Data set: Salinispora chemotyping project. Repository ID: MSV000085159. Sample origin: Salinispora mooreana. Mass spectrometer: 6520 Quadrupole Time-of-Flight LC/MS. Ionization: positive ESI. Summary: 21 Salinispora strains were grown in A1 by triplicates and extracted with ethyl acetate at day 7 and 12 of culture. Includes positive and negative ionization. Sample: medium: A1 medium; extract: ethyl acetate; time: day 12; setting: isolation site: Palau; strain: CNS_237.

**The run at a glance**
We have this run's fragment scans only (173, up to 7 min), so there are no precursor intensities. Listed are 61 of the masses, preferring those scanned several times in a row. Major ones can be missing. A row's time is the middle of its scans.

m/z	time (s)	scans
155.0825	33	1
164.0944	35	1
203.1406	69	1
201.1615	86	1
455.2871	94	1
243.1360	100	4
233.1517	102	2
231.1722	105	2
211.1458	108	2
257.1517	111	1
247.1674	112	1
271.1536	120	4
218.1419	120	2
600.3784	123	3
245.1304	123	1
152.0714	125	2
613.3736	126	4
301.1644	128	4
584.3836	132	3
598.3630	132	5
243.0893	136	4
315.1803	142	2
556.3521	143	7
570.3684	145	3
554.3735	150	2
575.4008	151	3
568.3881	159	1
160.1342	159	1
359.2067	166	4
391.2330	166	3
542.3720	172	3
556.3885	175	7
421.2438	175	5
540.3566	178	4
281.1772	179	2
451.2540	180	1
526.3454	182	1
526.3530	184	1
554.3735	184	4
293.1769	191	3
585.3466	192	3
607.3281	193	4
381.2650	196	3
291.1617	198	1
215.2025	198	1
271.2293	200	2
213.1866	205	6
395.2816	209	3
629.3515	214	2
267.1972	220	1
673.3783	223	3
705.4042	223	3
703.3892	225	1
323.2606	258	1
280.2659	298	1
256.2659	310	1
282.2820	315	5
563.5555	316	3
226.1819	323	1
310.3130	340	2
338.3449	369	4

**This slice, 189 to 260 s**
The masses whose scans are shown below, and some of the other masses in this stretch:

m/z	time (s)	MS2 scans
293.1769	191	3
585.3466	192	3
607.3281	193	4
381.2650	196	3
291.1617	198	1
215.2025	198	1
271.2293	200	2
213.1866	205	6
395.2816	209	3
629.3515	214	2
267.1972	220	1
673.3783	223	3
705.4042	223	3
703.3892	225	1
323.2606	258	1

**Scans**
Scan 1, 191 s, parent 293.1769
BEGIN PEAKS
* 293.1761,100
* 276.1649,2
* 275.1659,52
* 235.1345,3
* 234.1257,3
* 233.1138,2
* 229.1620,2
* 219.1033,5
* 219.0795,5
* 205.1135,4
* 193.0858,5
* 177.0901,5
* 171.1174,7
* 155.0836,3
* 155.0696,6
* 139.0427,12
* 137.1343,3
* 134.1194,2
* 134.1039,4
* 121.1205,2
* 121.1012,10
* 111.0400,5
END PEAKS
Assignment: Tentative composition C17H25O4+. A better scan would help confirm this.

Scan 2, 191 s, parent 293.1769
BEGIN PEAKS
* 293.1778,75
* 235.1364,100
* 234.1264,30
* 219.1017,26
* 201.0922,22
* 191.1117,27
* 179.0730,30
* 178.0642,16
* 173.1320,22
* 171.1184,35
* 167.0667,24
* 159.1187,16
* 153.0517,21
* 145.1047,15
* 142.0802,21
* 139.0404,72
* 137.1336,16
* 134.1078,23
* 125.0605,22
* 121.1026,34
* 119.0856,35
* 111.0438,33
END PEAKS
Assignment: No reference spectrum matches. No confident formula. Low-mass fragments fit 173.1320 C13H17+, 125.0605 C7H9O2+, 119.0856 C9H11+.

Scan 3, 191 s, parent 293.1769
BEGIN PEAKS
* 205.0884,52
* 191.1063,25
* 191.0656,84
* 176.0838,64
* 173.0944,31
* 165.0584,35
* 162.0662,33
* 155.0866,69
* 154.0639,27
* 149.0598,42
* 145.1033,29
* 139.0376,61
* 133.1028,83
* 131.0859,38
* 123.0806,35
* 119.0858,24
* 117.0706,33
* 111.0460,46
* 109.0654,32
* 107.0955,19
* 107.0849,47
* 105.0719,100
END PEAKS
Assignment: Tentative composition C17H25O4+.

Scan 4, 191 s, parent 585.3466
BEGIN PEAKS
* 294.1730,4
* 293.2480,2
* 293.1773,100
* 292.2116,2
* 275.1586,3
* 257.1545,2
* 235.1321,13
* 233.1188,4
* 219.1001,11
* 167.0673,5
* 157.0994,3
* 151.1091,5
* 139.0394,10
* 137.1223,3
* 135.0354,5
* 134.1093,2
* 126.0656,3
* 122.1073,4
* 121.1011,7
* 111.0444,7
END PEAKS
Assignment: The ion at 293.1773 would be the monomer if this is a proton-bound dimer. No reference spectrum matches. No confident formula. Low-mass fragments fit 139.0394 C7H7O3+, 121.1011 C9H13+, 111.0444 C6H7O2+.

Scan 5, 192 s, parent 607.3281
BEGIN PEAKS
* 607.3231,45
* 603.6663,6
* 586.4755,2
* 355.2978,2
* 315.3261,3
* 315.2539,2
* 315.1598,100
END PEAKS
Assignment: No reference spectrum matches. Ranked ion formulas (unconfirmed): C36H47O8+, score 0.22.

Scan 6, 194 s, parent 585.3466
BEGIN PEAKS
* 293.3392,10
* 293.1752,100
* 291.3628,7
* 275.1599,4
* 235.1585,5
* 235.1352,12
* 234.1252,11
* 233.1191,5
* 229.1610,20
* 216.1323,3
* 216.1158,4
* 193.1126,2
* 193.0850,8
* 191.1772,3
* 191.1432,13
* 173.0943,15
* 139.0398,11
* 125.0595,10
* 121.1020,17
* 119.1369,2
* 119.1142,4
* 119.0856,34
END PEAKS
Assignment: The ion at 293.1752 would be the monomer if this is a proton-bound dimer. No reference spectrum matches. No confident formula. Low-mass fragments fit 121.1020 C9H13+, 119.0856 C9H11+.

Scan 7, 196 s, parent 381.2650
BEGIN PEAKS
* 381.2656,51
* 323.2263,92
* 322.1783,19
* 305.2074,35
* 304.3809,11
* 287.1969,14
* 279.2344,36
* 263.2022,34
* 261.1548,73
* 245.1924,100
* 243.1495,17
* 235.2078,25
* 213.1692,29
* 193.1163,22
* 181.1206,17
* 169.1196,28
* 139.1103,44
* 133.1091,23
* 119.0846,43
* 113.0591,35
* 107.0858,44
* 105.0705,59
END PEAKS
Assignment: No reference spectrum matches. No confident formula. Low-mass fragments fit 107.0858 C8H11+, 105.0705 C8H9+.

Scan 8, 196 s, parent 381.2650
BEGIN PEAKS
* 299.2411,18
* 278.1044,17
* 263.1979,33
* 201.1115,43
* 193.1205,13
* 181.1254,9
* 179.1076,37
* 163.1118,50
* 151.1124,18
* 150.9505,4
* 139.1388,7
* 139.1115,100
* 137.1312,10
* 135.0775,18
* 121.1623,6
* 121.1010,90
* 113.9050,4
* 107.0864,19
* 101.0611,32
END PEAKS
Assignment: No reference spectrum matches. No confident formula. Low-mass fragments fit 151.1124 C10H15O+, 121.1010 C9H13+, 107.0864 C8H11+.

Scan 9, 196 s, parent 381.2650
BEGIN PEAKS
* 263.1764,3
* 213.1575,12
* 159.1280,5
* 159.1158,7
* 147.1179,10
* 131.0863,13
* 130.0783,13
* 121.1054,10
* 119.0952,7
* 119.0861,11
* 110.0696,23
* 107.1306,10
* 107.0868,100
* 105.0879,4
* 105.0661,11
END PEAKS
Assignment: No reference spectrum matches. No confident formula. Low-mass fragments fit 131.0863 C10H11+, 119.0861 C9H11+.

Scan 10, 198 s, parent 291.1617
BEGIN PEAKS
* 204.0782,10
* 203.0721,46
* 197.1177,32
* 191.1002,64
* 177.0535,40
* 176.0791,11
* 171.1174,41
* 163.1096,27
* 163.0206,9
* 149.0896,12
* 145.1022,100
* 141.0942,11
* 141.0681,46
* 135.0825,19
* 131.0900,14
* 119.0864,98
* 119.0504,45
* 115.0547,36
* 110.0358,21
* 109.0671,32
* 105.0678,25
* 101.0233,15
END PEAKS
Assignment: Tentative composition C17H23O4+. A better scan would help confirm this.

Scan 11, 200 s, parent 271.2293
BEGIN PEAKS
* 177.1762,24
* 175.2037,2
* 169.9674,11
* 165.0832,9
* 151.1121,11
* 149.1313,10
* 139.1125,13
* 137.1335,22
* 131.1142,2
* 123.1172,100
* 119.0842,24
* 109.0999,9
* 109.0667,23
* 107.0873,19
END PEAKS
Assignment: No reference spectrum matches. Ranked ion formulas (unconfirmed): C16H31O3+, score 0.34. Low-mass fragments fit 139.1125 C9H15O+.

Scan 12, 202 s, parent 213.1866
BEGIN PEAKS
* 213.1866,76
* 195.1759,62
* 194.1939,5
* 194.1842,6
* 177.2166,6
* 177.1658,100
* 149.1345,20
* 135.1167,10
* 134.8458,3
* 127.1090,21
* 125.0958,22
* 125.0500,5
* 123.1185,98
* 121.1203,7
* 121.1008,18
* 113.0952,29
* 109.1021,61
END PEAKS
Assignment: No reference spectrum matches. No confident formula. Precursor loses H2O to 195.1759. Low-mass fragments fit 109.1021 C8H13+.

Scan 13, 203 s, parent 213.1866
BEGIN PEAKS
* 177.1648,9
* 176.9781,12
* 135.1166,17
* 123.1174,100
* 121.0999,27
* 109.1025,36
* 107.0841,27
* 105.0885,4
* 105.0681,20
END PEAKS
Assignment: Tentative composition C13H25O2+. A better scan would help confirm this.

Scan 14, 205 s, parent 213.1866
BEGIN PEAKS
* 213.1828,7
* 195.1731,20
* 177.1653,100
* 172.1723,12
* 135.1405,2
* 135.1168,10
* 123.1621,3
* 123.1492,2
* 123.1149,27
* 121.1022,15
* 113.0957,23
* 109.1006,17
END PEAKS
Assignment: Tentative composition C13H25O2+. A better scan would help confirm this.

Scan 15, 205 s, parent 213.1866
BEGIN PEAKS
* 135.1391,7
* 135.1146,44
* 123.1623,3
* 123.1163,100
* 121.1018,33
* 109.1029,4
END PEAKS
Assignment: Ion C13H25O2+, likely [M+H]+ of C13H24O2; structure open. A better scan would help confirm this.
Possible structures for C13H24O2 [M+H]+ (probability):
delta-Tridecalactone, CCCCCCCCC1CCCC(=O)O1: 0.21
10-Methyldodecan-4-olide, CCC(C)CCCCCC1CCC(=O)O1: 0.05
5-(5-methyloctyl)oxolan-2-one, CCCC(C)CCCCC1CCC(=O)O1: 0.03
something else: 0.71
Peak formulas, by exact mass:
123.1163 C9H15+ loss of C4H10O2

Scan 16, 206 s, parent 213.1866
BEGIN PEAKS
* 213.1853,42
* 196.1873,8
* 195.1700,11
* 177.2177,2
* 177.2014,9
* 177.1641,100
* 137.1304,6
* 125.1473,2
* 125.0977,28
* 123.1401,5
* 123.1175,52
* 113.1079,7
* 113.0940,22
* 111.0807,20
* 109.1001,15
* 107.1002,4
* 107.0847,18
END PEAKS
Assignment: Ion C13H25O2+, likely [M+H]+ of C13H24O2; structure open.
Possible structures for C13H24O2 [M+H]+ (probability):
delta-Tridecalactone, CCCCCCCCC1CCCC(=O)O1: 0.29
10-Methyldodecan-4-olide, CCC(C)CCCCCC1CCC(=O)O1: 0.06
5-(5-methyloctyl)oxolan-2-one, CCCC(C)CCCCC1CCC(=O)O1: 0.04
10-butyloxecan-2-one, CCCCC1CCCCCCCC(=O)O1: 0.03
something else: 0.58
Peak formulas, by exact mass:
213.1853 precursor
177.1641 C13H21+ loss of 2 H2O
123.1175 C9H15+ loss of C4H10O2
111.0807 C7H11O+
109.1001 C8H13+
107.0847 C8H11+

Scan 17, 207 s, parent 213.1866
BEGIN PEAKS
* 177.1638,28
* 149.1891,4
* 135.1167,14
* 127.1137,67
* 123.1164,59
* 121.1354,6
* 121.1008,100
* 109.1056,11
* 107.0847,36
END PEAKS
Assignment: Tentative composition C13H25O2+. A better scan would help confirm this. Much of the strong signal is not assigned to this ion.

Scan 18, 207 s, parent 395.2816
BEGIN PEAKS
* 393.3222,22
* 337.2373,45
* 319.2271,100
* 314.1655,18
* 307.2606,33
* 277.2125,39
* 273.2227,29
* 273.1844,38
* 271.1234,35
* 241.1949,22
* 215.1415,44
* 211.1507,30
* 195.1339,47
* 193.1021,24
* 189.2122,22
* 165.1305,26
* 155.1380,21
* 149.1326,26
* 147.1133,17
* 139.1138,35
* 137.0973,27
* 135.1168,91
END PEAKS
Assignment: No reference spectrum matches. No confident formula. Low-mass fragments fit 149.1326 C11H17+, 135.1168 C10H15+.

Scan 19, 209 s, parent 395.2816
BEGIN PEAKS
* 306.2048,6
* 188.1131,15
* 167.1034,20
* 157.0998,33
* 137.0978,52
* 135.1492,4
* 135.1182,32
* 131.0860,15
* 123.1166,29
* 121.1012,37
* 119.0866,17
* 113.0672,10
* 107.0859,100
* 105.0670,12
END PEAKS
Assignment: Tentative composition C23H39O5+.
Peak formulas, by exact mass:
157.0998 C12H13+
131.0860 C10H11+
123.1166 C9H15+
121.1012 C9H13+
107.0859 C8H11+

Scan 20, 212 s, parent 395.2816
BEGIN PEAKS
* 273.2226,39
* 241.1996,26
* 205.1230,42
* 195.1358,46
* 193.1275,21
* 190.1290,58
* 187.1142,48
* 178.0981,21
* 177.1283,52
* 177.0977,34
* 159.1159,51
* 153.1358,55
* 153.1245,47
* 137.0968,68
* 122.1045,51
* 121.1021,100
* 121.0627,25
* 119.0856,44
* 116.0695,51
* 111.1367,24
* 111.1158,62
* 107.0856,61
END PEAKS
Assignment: Tentative composition C23H39O5+.

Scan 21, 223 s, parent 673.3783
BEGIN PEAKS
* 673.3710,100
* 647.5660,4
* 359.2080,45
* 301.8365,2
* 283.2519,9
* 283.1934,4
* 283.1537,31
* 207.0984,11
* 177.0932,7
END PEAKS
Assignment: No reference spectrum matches. Ranked ion formulas (unconfirmed): C36H60NaO6P2+, score 0.10.

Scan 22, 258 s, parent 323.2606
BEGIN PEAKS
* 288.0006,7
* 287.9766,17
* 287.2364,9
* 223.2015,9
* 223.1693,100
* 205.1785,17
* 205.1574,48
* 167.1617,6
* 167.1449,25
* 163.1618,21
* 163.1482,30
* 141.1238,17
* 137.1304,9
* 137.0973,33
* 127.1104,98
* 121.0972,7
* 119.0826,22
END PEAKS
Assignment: Tentative composition C20H35O3+.
Peak formulas, by exact mass:
287.2364 C20H31O+ loss of 2 H2O
223.1693 C14H23O2+
205.1785 C11H25O3+
205.1574 C14H21O+
163.1482 C12H19+
127.1104 C8H15O+

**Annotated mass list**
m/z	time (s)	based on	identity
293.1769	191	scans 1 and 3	tentatively C17H25O4+
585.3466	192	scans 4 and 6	not assigned
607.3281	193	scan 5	not assigned
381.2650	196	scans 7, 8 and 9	not assigned
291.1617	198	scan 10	tentatively C17H23O4+
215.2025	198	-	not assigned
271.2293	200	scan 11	not assigned
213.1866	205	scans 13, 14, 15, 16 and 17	probably C13H24O2 [M+H]+
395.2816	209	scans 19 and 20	tentatively C23H39O5+
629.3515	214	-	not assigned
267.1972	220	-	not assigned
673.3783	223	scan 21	not assigned
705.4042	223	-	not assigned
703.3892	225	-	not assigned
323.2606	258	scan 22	tentatively C20H35O3+